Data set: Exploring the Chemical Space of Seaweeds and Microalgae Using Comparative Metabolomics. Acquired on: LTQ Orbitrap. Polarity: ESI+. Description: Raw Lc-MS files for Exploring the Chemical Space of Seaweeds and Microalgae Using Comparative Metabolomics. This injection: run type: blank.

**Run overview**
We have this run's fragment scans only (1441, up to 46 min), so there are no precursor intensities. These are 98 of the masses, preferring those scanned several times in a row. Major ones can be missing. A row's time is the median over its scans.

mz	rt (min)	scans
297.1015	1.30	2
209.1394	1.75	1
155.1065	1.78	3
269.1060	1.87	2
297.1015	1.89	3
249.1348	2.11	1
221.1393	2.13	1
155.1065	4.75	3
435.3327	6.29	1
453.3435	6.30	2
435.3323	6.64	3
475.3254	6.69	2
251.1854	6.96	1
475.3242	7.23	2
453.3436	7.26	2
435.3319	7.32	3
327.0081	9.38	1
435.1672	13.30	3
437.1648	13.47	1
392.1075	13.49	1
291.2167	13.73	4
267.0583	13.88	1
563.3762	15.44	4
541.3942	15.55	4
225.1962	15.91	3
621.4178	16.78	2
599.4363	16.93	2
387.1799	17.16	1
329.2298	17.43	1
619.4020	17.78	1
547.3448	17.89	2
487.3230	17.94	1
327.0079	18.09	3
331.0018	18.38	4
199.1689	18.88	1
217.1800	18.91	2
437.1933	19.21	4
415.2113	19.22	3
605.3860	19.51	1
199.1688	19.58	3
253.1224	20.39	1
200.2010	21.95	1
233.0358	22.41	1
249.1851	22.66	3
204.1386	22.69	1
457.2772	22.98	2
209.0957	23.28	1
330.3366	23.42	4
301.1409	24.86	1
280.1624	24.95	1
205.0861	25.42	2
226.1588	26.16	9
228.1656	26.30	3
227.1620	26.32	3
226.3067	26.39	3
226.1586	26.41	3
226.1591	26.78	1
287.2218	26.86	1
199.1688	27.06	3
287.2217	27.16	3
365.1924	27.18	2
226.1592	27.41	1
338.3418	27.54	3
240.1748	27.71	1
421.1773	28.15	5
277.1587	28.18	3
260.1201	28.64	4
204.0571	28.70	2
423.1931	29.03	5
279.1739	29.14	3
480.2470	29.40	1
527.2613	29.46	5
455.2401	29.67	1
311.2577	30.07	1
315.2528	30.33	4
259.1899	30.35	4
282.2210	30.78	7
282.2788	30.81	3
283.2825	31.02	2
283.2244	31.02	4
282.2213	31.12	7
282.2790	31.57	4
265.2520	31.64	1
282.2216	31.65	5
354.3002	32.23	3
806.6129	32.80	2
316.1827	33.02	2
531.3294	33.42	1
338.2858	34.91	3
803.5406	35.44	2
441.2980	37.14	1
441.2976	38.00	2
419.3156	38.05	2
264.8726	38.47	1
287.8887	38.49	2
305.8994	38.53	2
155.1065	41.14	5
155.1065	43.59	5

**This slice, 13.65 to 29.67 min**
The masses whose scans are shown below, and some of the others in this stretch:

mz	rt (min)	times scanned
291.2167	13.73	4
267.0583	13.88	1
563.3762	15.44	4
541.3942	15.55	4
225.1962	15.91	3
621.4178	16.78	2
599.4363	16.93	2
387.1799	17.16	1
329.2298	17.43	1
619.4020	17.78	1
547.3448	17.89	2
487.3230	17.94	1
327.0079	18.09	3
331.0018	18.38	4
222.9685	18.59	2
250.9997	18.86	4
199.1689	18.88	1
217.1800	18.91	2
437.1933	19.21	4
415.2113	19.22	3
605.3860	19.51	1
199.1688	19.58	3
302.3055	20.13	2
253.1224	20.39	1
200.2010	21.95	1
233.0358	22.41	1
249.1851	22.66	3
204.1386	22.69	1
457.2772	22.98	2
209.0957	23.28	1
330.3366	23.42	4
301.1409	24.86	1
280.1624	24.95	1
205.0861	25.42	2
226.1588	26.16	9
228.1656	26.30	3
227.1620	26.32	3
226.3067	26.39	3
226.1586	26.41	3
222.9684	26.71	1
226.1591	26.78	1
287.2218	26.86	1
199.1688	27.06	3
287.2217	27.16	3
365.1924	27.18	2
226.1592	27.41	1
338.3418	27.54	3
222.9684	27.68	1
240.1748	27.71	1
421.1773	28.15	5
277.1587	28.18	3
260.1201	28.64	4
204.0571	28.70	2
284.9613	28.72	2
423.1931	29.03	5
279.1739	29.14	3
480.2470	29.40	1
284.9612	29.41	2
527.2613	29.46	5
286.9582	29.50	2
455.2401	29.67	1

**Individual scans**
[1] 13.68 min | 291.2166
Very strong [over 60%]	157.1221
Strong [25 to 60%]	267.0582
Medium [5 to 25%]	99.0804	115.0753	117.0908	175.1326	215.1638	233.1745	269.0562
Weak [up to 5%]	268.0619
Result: C15H31O5+; most likely C15H30O5 as [M+H]+. No structure assigned.
Candidates for C15H30O5 [M+H]+, with the chance of each:
- C=CCOCC(C)OCC(C)OCC(C)OCC(C)O: 0.19
- C=CCOCC(CC)(CO)COCC(CC)(CO)CO: 0.12
- not listed: 0.69
Fragment ions:
- 233.1745 C12H25O4+ (loss of C3H6O)
- 215.1638 C12H23O3+ (loss of C3H8O2)
- 175.1326 C9H19O3+ (loss of C6H12O2)
- 157.1221 C9H17O2+ (loss of C6H14O3)
- 117.0908 C6H13O2+ (loss of C9H18O3)
- 115.0753 C6H11O2+ (loss of C9H20O3)
- 99.0804 C6H11O+ (loss of C9H20O4)

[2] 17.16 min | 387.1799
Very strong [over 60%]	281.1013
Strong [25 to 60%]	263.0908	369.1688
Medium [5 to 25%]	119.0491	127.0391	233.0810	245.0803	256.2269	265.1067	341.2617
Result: Best ion formula, uncertain: C22H27O6+.
Fragment ions:
- 369.1688 C22H25O5+ (loss of H2O)
- 281.1013 C14H17O6+ (loss of C8H10)
- 265.1067 C14H17O5+ (loss of C8H10O)
- 263.0908 C14H15O5+ (loss of C8H12O)
- 245.0803 C14H13O4+ (loss of C8H14O2)
- 233.0810 C13H13O4+ (loss of C9H14O2)
- 127.0391 C6H7O3+
- 119.0491 C8H7O+

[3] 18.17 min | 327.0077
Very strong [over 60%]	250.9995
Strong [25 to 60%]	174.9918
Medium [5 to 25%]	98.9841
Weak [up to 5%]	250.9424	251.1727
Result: C9H19Cl3O4P+; most likely C9H18Cl3O4P as [M+H]+. No structure assigned. Likely class: Organic phosphoric acids and derivatives.

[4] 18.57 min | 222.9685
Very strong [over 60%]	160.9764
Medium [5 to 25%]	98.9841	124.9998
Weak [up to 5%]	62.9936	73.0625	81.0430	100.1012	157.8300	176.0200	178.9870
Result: Best ion formula, uncertain: C4H10Cl2O4P+. Likely class: Organic phosphoric acids and derivatives. Possibly formed in the source.

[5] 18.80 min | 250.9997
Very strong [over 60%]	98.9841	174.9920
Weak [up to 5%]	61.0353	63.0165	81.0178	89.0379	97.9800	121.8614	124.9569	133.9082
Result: Best ion formula, uncertain: C6H14Cl2O4P+.
Candidates for C6H13Cl2O4P [M+H]+, with the chance of each:
- Bis-(1-chloro-2-propyl) phosphate, CC(CCl)OP(=O)(O)OC(C)CCl: 0.44
- not listed: 0.56

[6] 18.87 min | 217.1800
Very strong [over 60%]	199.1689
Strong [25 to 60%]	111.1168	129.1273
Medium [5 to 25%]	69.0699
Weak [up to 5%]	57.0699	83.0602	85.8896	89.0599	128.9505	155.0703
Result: C12H25O3+; most likely C12H24O3 as [M+H]+. No structure assigned.
Candidates for C12H24O3 [M+H]+, with the chance of each:
- CC(C)C(=O)OCC(C)(C)C(O)C(C)C: 0.10
- 3-hydroxy-2,4,4-trimethylpentyl 2-methylpropanoate, CC(C)C(=O)OCC(C)C(O)C(C)(C)C: 0.03
- not listed: 0.87
Fragment ions:
- 199.1689 C12H23O2+ (loss of H2O)
- 129.1273 C8H17O+ (loss of C4H8O2)
- 111.1168 C8H15+ (loss of C4H10O3)
- 69.0699 C5H9+ (loss of C7H16O3)

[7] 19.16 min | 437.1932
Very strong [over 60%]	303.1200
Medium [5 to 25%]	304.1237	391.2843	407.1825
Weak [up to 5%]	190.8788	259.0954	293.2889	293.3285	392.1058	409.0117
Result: C24H30NaO6+; most likely C24H30O6 as [M+Na]+. No structure assigned.
Candidates for C24H30O6 [M+Na]+, with the chance of each:
- Dimethyldibenzylidene sorbitol, Cc1ccc(C2OC3COC(c4ccc(C)c(C)c4)OC3C(C(O)CO)O2)cc1C: 0.23
- CCc1ccc(C2OC3COC(c4ccc(CC)cc4)OC3C(C(O)CO)O2)cc1: 0.05
- Cc1ccc(C2OC3COC(c4ccc(C)cc4C)OC3C(C(O)CO)O2)c(C)c1: 0.05
- Cc1ccc(C2OCC(C3OC(c4ccc(C)c(C)c4)OC3C(O)CO)O2)cc1C: 0.04
- not listed: 0.63
Fragment ions:
- 407.1825 C23H28NaO5+ (loss of CH2O)
- 303.1200 C15H20NaO5+ (loss of C9H10O)

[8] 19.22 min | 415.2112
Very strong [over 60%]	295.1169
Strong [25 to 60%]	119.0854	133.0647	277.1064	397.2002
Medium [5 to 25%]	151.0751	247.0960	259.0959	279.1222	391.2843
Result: Elutes with scan 7, and the two masses fit one molecule, C24H30O6, as [M+Na]+ there and [M+H]+ here. That would make the ion C24H31O6+.
Fragment ions:
- 397.2002 C24H29O5+ (loss of H2O)
- 295.1169 C15H19O6+ (loss of C9H12)
- 279.1222 C15H19O5+ (loss of C9H12O)
- 277.1064 C15H17O5+ (loss of C9H14O)
- 259.0959 C15H15O4+ (loss of C9H16O2)
- 247.0960 C14H15O4+ (loss of C10H16O2)
- 151.0751 C9H11O2+
- 133.0647 C9H9O+
- 119.0854 C9H11+

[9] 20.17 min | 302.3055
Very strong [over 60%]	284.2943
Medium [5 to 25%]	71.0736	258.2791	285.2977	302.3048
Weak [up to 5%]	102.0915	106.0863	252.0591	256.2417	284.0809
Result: C18H40NO2+; most likely C18H39NO2 as [M+H]+. No structure assigned. A better scan would help confirm this.
Candidates for C18H39NO2 [M+H]+, with the chance of each:
- 1-[1-hydroxyethyl(tetradecyl)amino]ethanol, CCCCCCCCCCCCCCN(C(C)O)C(C)O: 0.34
- not listed: 0.66
Fragment ions:
- 302.3048 precursor
- 284.2943 C18H38NO+ (loss of H2O)
- 258.2791 C16H36NO+ (loss of C2H4O)
- 106.0863 C4H12NO2+ (loss of C14H28)

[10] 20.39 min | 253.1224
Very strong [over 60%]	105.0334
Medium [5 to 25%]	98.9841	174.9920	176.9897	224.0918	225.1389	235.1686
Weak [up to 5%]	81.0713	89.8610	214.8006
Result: Candidate ion formulas, none certain: C17H17O2+ 0.09.

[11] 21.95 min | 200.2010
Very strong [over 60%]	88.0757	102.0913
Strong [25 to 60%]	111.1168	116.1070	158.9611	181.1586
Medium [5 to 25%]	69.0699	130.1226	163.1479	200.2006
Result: C12H26NO+; most likely C12H25NO as [M+H]+. No structure assigned. This spectrum alone may not be enough to confirm it.
Candidates for C12H25NO [M+H]+, with the chance of each:
- Dodecanamide, CCCCCCCCCCCC(N)=O: 0.42
- not listed: 0.58
Fragment ions:
- 200.2006 precursor
- 130.1226 C7H16NO+ (loss of C5H10)
- 116.1070 C6H14NO+ (loss of C6H12)
- 111.1168 C8H15+ (loss of C4H11NO)
- 102.0913 C5H12NO+ (loss of C7H14)
- 88.0757 C4H10NO+ (loss of C8H16)
- 69.0699 C5H9+ (loss of C7H17NO)

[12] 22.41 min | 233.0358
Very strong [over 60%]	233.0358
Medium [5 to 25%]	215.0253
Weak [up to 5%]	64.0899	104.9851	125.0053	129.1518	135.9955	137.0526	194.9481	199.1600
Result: Losses from the precursor: H2O to 215.0253. Candidate ion formulas, none certain: C9H10N2NaO2S+ 0.15.

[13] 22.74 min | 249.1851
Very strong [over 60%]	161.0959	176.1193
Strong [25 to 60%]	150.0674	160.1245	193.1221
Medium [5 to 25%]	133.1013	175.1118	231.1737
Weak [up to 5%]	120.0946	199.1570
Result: Ion formula C16H25O2+; adduct and structure open.
Fragment ions:
- 231.1737 C16H23O+ (loss of H2O)
- 193.1221 C12H17O2+ (loss of C4H8)
- 176.1193 C12H16O+•
- 175.1118 C12H15O+ (loss of C4H10O)
- 161.0959 C11H13O+ (loss of C5H12O)
- 160.1245 C12H16+•
- 150.0674 C9H10O2+•
- 133.1013 C10H13+ (loss of C6H12O2)

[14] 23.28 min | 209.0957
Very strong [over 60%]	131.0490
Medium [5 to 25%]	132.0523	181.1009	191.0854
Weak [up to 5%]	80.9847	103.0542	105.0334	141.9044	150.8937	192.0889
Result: Best structure, with high confidence: Chalcone, O=C(C=Cc1ccccc1)c1ccccc1 (C15H12O, [M+H]+). Likely class: Linear 1,3-diarylpropanoids.
Candidates for C15H12O [M+H]+, with the chance of each:
- Chalcone, O=C(C=Cc1ccccc1)c1ccccc1: 0.96
- not listed: 0.04
Fragment ions:
- 191.0854 C15H11+ (loss of H2O)
- 181.1009 C14H13+ (loss of CO)
- 131.0490 C9H7O+ (loss of C6H6)

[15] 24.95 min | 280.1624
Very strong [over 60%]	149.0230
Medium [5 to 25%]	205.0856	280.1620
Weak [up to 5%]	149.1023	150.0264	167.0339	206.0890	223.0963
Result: C16H23O4+; most likely C16H22O4 as [M+H]+. No structure assigned. Likely class: Benzene and substituted derivatives. The selected precursor is its M+1 isotope peak.

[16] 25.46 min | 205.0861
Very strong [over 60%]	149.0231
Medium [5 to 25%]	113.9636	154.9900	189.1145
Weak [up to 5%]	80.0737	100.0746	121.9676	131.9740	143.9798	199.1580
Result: [M+H-H2O]+ of C12H14O4; a weak lead is Monobutyl phthalate, CCCCOC(=O)c1ccccc1C(=O)O or something close to it.
Candidates for C12H14O4 [M+H-H2O]+, with the chance of each:
- Monobutyl phthalate, CCCCOC(=O)c1ccccc1C(=O)O: 0.45
- not listed: 0.55
Fragment ions:
- 149.0231 C8H5O3+ (loss of C4H8)

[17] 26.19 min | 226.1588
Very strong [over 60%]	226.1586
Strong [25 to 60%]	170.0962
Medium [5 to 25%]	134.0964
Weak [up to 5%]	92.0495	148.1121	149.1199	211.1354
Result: Ion formula C16H20N+; adduct and structure open. Likely class: Benzene and substituted derivatives.
Fragment ions:
- 226.1586 precursor
- 170.0962 C12H12N+ (loss of C4H8)
- 134.0964 C9H12N+ (loss of C7H8)

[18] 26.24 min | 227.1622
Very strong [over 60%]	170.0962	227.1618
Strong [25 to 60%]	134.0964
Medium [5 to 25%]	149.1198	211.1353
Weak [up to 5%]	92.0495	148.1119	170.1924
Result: Best ion formula, uncertain: C16H20N+. The selected precursor is its M+1 isotope peak.

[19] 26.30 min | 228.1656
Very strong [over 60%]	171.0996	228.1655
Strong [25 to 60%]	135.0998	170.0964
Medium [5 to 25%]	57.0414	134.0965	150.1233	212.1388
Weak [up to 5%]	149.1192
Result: Unknown.

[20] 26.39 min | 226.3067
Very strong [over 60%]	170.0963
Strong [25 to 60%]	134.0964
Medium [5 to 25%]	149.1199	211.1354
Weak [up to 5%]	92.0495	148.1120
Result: Not annotated.

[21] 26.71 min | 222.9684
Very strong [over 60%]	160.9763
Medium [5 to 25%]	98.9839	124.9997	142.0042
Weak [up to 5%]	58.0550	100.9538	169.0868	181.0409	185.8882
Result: Best ion formula, uncertain: C4H10Cl2O4P+. Likely class: Organic phosphoric acids and derivatives. Possibly formed in the source.

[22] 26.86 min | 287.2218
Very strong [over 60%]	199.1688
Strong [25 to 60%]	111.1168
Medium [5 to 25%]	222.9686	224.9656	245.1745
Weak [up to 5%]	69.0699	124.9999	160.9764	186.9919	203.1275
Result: C16H31O4+; most likely C16H30O4 as [M+H]+. No structure assigned.
Candidates for C16H30O4 [M+H]+, with the chance of each:
- 2,2,4-Trimethyl-1,3-pentadienol diisobutyrate, CC(C)C(=O)OCC(C)(C)C(OC(=O)C(C)C)C(C)C: 0.19
- CCCOC(=O)C(C)(C)CCC(C)(C)C(=O)OCCC (in silico): 0.04
- dipropyl 2-(2-methylpropyl)-2-propan-2-ylpropanedioate, CCCOC(=O)C(CC(C)C)(C(=O)OCCC)C(C)C: 0.03
- not listed: 0.74
Fragment ions:
- 245.1745 C13H25O4+ (loss of C3H6)
- 199.1688 C12H23O2+ (loss of C4H8O2)
- 111.1168 C8H15+ (loss of C8H16O4)

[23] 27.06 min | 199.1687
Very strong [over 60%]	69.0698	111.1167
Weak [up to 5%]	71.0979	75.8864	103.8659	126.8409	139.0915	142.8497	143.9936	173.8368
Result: Ion formula C12H23O2+; adduct and structure open.
Fragment ions:
- 111.1167 C8H15+ (loss of C4H8O2)
- 69.0698 C5H9+ (loss of C7H14O2)

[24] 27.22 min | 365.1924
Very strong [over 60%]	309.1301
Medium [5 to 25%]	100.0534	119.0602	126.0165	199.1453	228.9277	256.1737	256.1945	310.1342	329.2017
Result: Losses from the precursor: C4H8 to 309.1301.

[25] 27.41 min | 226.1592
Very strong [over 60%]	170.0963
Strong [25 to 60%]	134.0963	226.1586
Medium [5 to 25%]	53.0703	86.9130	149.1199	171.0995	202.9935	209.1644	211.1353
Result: Best ion formula, uncertain: C16H20N+. This spectrum alone may not be enough to confirm it.
Fragment ions:
- 226.1586 precursor
- 170.0963 C12H12N+ (loss of C4H8)
- 149.1199 C10H15N+•
- 134.0963 C9H12N+ (loss of C7H8)

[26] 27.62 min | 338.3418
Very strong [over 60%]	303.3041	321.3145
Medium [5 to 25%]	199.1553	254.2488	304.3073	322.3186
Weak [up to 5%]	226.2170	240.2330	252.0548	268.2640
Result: Ion formula C22H44NO+; adduct and structure open.
Fragment ions:
- 321.3145 C22H41O+ (loss of NH3)
- 303.3041 C22H39+ (loss of H2O + NH3)
- 268.2640 C17H34NO+ (loss of C5H10)
- 226.2170 C14H28NO+ (loss of C8H16)

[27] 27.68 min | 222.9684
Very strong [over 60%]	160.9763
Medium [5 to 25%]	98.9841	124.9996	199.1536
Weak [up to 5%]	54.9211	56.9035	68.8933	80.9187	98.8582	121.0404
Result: Best ion formula, uncertain: C4H10Cl2O4P+. Likely class: Organic phosphoric acids and derivatives. Possibly formed in the source.

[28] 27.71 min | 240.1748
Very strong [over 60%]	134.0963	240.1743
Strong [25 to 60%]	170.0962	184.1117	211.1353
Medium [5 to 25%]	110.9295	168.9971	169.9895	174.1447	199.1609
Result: C17H22N+; most likely C17H21N as [M+H]+. No structure assigned.
Fragment ions:
- 240.1743 precursor
- 211.1353 C15H17N+•
- 184.1117 C13H14N+ (loss of C4H8)
- 170.0962 C12H12N+ (loss of C5H10)
- 134.0963 C9H12N+ (loss of C8H10)

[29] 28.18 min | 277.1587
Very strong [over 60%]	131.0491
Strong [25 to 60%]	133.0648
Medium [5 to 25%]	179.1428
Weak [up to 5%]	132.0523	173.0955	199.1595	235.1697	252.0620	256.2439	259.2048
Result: Best ion formula, uncertain: C20H21O+.
Fragment ions:
- 133.0648 C9H9O+ (loss of C11H12)
- 131.0491 C9H7O+ (loss of C11H14)

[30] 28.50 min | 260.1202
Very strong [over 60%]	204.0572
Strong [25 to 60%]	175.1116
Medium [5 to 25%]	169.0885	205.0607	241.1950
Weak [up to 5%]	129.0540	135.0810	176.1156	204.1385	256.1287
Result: C16H19ClN+; most likely C16H18ClN as [M+H]+. No structure assigned.
Fragment ions:
- 204.0572 C12H11ClN+ (loss of C4H8)
- 169.0885 C12H11N+•

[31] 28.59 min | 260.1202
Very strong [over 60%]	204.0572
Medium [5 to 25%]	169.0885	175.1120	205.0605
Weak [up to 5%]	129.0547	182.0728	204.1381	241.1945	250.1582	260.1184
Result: C16H19ClN+; most likely C16H18ClN as [M+H]+. No structure assigned.
Fragment ions:
- 260.1184 precursor
- 204.0572 C12H11ClN+ (loss of C4H8)
- 169.0885 C12H11N+•

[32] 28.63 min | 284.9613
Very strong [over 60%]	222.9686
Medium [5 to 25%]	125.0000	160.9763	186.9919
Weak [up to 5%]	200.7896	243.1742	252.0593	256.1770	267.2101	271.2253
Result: Best ion formula, uncertain: C6H13Cl3O4P+. This spectrum alone may not be enough to confirm it.
Candidates for C6H12Cl3O4P [M+H]+, with the chance of each:
- Tris(2-chloroethyl) phosphate, O=P(OCCCl)(OCCCl)OCCCl: 0.51
- not listed: 0.49

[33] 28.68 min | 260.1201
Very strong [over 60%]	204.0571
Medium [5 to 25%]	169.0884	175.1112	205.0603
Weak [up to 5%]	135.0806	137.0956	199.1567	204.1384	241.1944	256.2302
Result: Best ion formula, uncertain: C16H19ClN+.
Fragment ions:
- 204.0571 C12H11ClN+ (loss of C4H8)
- 169.0884 C12H11N+•

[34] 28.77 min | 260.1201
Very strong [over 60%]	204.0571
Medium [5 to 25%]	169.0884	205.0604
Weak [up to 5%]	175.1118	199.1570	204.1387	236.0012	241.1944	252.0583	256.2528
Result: Best ion formula, uncertain: C16H19ClN+.
Fragment ions:
- 204.0571 C12H11ClN+ (loss of C4H8)
- 169.0884 C12H11N+•

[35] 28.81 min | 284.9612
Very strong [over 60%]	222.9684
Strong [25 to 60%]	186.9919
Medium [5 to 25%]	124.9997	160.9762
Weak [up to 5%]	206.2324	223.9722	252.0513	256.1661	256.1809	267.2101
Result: Best ion formula, uncertain: C6H13Cl3O4P+. This spectrum alone may not be enough to confirm it.
Candidates for C6H12Cl3O4P [M+H]+, with the chance of each:
- Tris(2-chloroethyl) phosphate, O=P(OCCCl)(OCCCl)OCCCl: 0.51
- not listed: 0.49

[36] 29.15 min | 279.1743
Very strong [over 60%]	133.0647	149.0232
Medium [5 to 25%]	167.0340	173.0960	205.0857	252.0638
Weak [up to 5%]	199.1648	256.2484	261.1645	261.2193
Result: Candidate ion formulas, none certain: C12H27N2O3S+ 0.38.

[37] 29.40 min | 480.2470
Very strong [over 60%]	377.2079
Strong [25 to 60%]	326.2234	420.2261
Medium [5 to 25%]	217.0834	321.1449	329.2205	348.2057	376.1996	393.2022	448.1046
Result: Losses from the precursor: C2H4O2 to 420.2261. Candidate ion formulas, none certain: C25H35N3NaO5+ 0.09.

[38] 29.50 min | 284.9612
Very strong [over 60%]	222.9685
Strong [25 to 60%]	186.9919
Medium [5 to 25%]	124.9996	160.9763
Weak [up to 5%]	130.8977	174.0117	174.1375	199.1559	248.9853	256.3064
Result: Best ion formula, uncertain: C6H13Cl3O4P+. This spectrum alone may not be enough to confirm it.
Candidates for C6H12Cl3O4P [M+H]+, with the chance of each:
- Tris(2-chloroethyl) phosphate, O=P(OCCCl)(OCCCl)OCCCl: 0.51
- not listed: 0.49

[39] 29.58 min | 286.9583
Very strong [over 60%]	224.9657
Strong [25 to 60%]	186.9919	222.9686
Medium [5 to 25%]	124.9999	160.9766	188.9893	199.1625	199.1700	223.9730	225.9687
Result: Likely inorganic or metal-containing ion.

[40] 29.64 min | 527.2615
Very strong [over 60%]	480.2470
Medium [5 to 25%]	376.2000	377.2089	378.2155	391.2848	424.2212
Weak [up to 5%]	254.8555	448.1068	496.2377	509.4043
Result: Candidate ion formulas, none certain: C28H40NaO8+ 0.19.

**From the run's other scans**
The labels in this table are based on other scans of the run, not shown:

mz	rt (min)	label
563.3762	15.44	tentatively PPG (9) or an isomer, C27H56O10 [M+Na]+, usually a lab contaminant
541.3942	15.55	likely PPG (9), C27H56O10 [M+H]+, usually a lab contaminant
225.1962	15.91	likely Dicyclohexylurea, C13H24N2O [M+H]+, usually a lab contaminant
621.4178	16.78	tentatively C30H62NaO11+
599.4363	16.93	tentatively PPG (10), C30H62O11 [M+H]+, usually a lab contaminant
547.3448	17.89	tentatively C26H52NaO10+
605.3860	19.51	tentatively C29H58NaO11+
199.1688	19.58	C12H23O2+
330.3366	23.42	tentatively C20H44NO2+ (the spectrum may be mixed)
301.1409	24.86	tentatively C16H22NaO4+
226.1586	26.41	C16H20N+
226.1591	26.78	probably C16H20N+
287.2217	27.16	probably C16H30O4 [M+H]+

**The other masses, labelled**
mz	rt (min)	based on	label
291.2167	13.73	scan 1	probably C15H30O5 [M+H]+
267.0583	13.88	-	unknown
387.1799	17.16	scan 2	tentatively C22H27O6+
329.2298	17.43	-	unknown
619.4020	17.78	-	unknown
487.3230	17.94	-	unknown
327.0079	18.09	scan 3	probably C9H18Cl3O4P [M+H]+
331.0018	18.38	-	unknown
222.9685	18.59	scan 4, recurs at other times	tentatively C4H10Cl2O4P+ (perhaps background, or a peak's tail)
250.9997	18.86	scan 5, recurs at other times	tentatively C6H14Cl2O4P+ (perhaps background, or a peak's tail)
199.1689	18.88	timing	probably [M+H-H2O]+ of the molecule that gives 217.1800 (C12H24O3)
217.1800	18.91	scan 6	probably C12H24O3 [M+H]+
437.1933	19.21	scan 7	probably C24H30O6 [M+Na]+
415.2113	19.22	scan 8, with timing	probably [M+H]+ of the molecule that gives 437.1933 (C24H30O6)
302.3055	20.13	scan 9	probably C18H39NO2 [M+H]+
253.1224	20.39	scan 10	unknown
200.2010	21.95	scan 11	probably C12H25NO [M+H]+
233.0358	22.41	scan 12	unknown
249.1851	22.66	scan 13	C16H25O2+
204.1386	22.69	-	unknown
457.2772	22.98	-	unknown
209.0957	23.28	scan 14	Chalcone, C15H12O [M+H]+
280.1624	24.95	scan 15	perhaps an isotope peak of C16H23O4+
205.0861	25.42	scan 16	tentatively Monobutyl phthalate or an isomer, C12H14O4 [M+H-H2O]+, usually a lab contaminant
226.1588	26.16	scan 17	C16H20N+
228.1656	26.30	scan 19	unknown
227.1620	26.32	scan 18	perhaps an isotope peak of C16H20N+
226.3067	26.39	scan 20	unknown
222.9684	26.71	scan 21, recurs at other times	tentatively C4H10Cl2O4P+ (perhaps background, or a peak's tail)
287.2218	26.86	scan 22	probably C16H30O4 [M+H]+
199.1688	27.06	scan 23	C12H23O2+
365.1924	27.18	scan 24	unknown
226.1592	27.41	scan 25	tentatively C16H20N+
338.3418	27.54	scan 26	C22H44NO+
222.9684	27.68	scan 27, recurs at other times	tentatively C4H10Cl2O4P+ (perhaps background, or a peak's tail)
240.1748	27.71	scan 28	probably C17H21N [M+H]+
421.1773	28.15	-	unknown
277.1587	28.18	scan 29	tentatively C20H21O+
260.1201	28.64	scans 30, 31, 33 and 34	probably C16H18ClN [M+H]+
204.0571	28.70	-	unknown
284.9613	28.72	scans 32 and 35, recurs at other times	tentatively C6H13Cl3O4P+ (perhaps background, or a peak's tail)
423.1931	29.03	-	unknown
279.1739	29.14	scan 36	unknown
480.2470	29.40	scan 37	unknown
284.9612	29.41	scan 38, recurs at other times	tentatively C6H13Cl3O4P+ (perhaps background, or a peak's tail)
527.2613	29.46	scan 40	unknown
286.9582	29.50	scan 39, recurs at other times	probably an inorganic or metal-containing ion (perhaps background, or a peak's tail)
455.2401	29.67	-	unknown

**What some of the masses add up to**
- At 18.91 min, 2 masses probably come from one molecule, C12H24O3: 217.1800 [M+H]+ and 199.1689 [M+H-H2O]+.
- At 19.21 min, 2 masses probably come from one molecule, C24H30O6: 437.1933 [M+Na]+ and 415.2113 [M+H]+.